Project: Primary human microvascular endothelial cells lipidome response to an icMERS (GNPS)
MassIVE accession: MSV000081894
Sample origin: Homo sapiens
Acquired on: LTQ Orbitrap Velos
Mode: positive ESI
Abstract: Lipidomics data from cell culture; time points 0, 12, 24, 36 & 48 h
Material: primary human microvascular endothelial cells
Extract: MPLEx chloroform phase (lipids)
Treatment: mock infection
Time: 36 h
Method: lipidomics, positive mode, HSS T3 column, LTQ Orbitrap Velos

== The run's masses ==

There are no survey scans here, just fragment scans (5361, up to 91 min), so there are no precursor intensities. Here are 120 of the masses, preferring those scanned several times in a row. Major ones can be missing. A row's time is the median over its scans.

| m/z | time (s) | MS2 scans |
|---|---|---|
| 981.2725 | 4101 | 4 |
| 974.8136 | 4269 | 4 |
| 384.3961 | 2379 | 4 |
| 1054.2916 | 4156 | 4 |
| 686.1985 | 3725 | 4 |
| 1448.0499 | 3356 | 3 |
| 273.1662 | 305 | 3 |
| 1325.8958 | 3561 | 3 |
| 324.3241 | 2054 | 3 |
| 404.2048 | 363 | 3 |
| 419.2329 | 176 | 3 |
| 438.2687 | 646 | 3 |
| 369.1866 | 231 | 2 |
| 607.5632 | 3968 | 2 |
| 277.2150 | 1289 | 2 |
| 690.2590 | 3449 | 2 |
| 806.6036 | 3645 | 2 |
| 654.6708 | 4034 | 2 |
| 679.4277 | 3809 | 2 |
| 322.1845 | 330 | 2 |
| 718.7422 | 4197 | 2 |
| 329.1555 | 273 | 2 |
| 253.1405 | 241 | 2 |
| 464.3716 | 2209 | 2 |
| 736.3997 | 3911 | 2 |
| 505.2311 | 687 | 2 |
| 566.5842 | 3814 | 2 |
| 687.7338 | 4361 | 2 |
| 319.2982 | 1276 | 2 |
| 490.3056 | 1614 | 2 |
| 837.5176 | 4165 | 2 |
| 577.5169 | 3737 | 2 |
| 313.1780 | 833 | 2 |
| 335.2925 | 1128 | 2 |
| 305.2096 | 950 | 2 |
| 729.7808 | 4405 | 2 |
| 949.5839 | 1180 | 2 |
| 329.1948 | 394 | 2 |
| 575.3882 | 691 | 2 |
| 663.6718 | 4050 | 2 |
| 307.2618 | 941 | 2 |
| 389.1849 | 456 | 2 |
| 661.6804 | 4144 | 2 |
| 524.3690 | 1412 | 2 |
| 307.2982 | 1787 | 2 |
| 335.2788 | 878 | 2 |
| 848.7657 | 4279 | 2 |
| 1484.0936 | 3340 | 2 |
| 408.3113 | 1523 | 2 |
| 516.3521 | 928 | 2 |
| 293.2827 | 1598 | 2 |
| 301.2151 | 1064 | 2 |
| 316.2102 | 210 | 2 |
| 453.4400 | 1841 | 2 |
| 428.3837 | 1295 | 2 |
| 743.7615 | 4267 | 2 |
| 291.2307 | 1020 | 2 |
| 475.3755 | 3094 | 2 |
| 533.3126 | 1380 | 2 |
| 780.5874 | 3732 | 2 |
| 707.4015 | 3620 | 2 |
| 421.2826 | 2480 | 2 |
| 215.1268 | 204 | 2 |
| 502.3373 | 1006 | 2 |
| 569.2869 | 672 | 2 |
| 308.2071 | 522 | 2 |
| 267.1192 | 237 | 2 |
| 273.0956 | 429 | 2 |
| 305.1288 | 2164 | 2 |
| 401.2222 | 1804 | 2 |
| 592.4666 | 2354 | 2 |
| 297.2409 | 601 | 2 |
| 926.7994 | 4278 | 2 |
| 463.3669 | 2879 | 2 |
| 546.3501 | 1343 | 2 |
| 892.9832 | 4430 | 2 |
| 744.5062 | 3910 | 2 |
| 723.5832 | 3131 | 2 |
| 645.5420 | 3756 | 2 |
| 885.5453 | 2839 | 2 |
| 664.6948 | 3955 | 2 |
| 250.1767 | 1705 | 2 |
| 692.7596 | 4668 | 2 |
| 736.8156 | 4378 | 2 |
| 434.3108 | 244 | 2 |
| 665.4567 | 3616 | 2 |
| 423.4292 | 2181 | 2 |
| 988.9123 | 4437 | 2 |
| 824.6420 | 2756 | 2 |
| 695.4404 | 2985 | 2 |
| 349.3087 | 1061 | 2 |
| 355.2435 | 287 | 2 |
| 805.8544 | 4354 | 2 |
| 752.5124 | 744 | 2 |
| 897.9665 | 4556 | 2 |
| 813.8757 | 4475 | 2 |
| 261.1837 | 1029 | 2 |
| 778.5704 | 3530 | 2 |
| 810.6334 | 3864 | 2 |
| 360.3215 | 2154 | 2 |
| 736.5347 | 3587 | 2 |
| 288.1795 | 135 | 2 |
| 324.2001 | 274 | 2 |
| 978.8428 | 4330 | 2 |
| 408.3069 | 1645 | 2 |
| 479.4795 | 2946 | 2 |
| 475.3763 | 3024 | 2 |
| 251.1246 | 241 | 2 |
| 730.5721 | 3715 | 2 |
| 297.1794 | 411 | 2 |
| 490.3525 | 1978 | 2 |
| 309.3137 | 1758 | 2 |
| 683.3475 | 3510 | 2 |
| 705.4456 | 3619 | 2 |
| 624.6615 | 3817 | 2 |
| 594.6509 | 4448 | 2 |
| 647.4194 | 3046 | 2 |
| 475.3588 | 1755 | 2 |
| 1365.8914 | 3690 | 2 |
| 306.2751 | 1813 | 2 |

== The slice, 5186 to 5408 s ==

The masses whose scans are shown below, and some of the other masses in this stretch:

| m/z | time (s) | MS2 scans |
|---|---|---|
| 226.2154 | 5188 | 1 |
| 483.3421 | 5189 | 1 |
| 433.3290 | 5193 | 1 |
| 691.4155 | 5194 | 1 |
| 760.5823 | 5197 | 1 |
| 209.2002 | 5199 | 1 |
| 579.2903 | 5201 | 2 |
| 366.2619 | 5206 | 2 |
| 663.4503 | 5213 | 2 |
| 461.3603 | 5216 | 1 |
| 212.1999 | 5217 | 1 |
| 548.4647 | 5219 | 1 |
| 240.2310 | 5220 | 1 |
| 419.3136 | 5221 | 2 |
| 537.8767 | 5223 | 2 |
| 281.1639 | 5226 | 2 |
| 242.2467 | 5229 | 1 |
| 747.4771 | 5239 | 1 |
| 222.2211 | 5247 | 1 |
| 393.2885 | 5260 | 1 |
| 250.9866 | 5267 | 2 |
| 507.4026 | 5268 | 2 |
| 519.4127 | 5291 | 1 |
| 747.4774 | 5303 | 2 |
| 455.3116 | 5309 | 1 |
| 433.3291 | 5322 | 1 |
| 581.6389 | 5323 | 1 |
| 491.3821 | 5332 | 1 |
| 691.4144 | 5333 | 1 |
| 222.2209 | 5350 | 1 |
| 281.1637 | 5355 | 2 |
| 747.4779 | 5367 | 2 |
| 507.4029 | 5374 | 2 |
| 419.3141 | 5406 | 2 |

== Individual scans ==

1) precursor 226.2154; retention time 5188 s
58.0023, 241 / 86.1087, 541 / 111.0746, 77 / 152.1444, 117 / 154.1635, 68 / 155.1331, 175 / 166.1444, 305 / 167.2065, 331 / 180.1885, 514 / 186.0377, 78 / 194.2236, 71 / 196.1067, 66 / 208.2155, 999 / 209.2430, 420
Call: Tentative composition C14H28NO+. This ion alone may not settle the call. Some main peaks are unassigned, so the spectrum may be mixed.

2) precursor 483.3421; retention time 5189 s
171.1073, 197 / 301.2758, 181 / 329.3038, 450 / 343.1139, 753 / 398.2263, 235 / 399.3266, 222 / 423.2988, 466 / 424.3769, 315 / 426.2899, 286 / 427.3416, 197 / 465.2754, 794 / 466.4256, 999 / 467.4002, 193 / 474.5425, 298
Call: Composition C29H48NaO4+; not identified further. This scan alone may not settle the call.

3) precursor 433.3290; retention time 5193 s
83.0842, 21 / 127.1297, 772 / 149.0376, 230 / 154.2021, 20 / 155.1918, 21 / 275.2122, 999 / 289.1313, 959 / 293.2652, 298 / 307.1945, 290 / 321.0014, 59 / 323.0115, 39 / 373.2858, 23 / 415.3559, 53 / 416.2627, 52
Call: Tentative composition C27H45O4+. This scan alone may not settle the call. Some main peaks are unassigned, so the spectrum may be mixed.

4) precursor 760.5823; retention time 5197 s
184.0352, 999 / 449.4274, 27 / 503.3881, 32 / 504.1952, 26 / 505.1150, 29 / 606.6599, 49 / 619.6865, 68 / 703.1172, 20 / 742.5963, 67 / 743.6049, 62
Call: Tentatively the lipid PA 39:2 (C42H79O8P, [M+NH4]+). Estimated probability 0.68.
Peak formulas, by exact mass:
  184.0352: C8H8O5+•

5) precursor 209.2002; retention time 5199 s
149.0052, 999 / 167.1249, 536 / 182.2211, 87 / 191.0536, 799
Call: Likely siloxane background ion. This scan alone may not settle the call. Estimated probability 0.93.

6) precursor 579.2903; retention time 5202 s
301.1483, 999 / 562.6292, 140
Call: Tentative composition C32H44NaO8+. This scan alone may not settle the call. Some main peaks are unassigned, so the spectrum may be mixed.

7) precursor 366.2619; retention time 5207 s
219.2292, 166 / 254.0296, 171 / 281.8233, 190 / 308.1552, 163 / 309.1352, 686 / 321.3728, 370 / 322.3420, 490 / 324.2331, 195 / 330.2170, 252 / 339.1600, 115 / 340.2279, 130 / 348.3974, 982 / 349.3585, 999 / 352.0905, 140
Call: Tentative composition C21H36NO4+. Some main peaks are unassigned, so the spectrum may be mixed.

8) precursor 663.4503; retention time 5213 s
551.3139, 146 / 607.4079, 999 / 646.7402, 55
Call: Composition C42H64O4P+; not identified further. This scan alone may not settle the call.

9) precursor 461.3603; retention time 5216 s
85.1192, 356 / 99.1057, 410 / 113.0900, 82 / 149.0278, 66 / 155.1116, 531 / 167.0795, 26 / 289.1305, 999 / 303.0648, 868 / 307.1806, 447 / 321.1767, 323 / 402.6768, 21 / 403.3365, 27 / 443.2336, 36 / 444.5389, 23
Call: Tentative composition C29H49O4+. This ion alone may not settle the call. Some main peaks are unassigned, so the spectrum may be mixed.

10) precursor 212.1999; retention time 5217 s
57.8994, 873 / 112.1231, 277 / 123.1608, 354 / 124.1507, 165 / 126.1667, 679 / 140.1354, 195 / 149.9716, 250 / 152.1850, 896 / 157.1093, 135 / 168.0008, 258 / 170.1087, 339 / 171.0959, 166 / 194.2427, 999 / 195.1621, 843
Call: Tentative composition C13H26NO+. Some main peaks are unassigned, so the spectrum may be mixed.

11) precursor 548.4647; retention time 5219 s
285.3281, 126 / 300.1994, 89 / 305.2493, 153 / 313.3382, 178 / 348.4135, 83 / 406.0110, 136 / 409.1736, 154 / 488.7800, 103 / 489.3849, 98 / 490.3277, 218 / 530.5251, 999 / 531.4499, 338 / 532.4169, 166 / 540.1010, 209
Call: Composition C34H62NO4+; not identified further. This scan alone may not settle the call. Some main peaks are unassigned, so the spectrum may be mixed.

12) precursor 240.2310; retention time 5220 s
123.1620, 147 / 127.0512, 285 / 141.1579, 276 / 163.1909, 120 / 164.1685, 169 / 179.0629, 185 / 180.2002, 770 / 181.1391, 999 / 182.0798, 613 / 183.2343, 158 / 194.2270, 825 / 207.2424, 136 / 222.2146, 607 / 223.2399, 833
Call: Tentative composition C15H30NO+. Some main peaks are unassigned, so the spectrum may be mixed.

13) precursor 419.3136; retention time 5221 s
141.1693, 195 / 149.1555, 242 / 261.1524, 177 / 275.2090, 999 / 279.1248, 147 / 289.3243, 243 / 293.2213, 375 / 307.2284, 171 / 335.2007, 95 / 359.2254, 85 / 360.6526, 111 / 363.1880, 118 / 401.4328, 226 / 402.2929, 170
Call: Tentative composition C26H43O4+. This scan alone may not settle the call. Some main peaks are unassigned, so the spectrum may be mixed.

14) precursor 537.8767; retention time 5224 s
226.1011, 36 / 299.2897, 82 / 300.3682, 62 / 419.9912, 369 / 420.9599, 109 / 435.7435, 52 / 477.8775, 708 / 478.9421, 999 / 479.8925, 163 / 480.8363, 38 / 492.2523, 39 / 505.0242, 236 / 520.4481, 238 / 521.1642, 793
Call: Likely inorganic or metal-containing ion. This scan alone may not settle the call. Estimated probability 0.78.

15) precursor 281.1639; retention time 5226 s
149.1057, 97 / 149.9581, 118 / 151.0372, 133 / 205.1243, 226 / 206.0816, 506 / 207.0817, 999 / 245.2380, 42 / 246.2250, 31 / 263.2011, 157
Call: Tentative composition C18H21N2O+. This scan alone may not settle the call. Some main peaks are unassigned, so the spectrum may be mixed.

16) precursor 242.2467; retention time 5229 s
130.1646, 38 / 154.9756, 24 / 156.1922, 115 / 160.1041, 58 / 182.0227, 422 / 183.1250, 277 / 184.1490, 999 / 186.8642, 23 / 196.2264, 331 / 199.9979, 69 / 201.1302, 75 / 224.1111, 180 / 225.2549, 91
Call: Tentative composition C15H32NO+. This scan alone may not settle the call. Some main peaks are unassigned, so the spectrum may be mixed.

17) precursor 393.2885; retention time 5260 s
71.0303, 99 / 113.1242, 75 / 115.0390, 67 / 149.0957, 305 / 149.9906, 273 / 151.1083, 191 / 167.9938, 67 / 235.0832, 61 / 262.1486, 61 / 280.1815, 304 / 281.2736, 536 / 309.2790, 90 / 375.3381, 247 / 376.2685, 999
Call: Low-mass fragments fit 149.0957 C10H13O+, 115.0390 C5H7O3+.

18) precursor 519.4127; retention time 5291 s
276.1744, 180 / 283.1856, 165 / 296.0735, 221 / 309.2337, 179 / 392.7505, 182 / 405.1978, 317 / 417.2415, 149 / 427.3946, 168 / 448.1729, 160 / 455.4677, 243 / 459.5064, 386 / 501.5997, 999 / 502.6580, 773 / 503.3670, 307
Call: Tentative composition C31H55N2O4+. This ion alone may not settle the call.

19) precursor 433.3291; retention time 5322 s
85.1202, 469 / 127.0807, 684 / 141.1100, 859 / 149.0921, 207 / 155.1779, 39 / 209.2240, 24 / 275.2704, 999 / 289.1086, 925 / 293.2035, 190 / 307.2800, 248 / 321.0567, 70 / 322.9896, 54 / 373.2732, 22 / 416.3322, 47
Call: Tentative composition C27H45O4+. This ion alone may not settle the call. Some main peaks are unassigned, so the spectrum may be mixed.

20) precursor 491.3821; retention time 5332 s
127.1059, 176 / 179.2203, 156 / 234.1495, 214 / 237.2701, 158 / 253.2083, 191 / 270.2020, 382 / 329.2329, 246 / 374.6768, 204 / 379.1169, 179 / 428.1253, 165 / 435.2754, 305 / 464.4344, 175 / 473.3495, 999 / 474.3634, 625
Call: Tentative composition C29H51N2O4+.

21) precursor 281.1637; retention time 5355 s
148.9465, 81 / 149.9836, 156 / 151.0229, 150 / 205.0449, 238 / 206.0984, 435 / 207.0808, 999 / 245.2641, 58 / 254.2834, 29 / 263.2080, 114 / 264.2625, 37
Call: Tentative composition C18H21N2O+.

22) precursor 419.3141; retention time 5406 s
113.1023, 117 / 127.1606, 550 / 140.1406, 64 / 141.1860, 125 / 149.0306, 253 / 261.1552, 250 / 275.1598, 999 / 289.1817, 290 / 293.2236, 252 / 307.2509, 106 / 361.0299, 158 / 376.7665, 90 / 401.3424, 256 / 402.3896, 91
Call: Tentative composition C26H43O4+. This scan alone may not settle the call. Some main peaks are unassigned, so the spectrum may be mixed.

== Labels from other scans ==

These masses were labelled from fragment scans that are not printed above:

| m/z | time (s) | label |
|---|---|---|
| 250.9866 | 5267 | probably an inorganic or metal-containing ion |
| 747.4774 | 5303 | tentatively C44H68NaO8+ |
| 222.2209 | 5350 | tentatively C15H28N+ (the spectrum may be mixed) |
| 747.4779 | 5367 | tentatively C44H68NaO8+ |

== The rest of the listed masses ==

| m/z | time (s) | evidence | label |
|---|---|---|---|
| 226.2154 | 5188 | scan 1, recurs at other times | tentatively C14H28NO+ (the spectrum may be mixed) (perhaps background, or a peak's tail) |
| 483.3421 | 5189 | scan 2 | probably C29H48NaO4+ |
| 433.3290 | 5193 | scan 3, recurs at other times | tentatively C27H45O4+ (the spectrum may be mixed) (perhaps background, or a peak's tail) |
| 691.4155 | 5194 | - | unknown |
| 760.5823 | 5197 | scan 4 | tentatively PA 39:2, C42H79O8P [M+NH4]+ |
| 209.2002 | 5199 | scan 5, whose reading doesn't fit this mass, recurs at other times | unknown (perhaps background, or a peak's tail) |
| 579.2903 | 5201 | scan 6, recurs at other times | tentatively C32H44NaO8+ (the spectrum may be mixed) (perhaps background, or a peak's tail) |
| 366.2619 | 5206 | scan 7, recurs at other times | tentatively C21H36NO4+ (the spectrum may be mixed) (perhaps background, or a peak's tail) |
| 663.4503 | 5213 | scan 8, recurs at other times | probably C42H64O4P+ (perhaps background, or a peak's tail) |
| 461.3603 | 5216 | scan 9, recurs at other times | tentatively C29H49O4+ (the spectrum may be mixed) (perhaps background, or a peak's tail) |
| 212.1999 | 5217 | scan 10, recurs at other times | tentatively C13H26NO+ (the spectrum may be mixed) (perhaps background, or a peak's tail) |
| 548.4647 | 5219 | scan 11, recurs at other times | probably C34H62NO4+ (the spectrum may be mixed) (perhaps background, or a peak's tail) |
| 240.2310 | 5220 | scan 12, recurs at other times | tentatively C15H30NO+ (the spectrum may be mixed) (perhaps background, or a peak's tail) |
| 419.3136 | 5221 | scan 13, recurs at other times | tentatively C26H43O4+ (the spectrum may be mixed) (perhaps background, or a peak's tail) |
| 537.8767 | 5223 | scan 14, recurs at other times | probably an inorganic or metal-containing ion (perhaps background, or a peak's tail) |
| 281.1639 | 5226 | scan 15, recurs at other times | tentatively C18H21N2O+ (the spectrum may be mixed) (perhaps background, or a peak's tail) |
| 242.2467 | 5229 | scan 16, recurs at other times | tentatively C15H32NO+ (the spectrum may be mixed) (perhaps background, or a peak's tail) |
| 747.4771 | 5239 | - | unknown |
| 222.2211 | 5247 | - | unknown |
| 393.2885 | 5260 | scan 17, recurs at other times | unknown (perhaps background, or a peak's tail) |
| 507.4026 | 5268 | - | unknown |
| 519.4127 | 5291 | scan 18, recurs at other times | tentatively C31H55N2O4+ (perhaps background, or a peak's tail) |
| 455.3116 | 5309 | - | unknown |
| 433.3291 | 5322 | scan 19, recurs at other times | tentatively C27H45O4+ (the spectrum may be mixed) (perhaps background, or a peak's tail) |
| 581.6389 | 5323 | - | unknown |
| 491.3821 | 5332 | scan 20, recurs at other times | tentatively C29H51N2O4+ (perhaps background, or a peak's tail) |
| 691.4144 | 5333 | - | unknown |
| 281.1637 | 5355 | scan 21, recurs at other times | tentatively C18H21N2O+ (perhaps background, or a peak's tail) |
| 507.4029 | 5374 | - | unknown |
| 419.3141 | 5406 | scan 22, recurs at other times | tentatively C26H43O4+ (the spectrum may be mixed) (perhaps background, or a peak's tail) |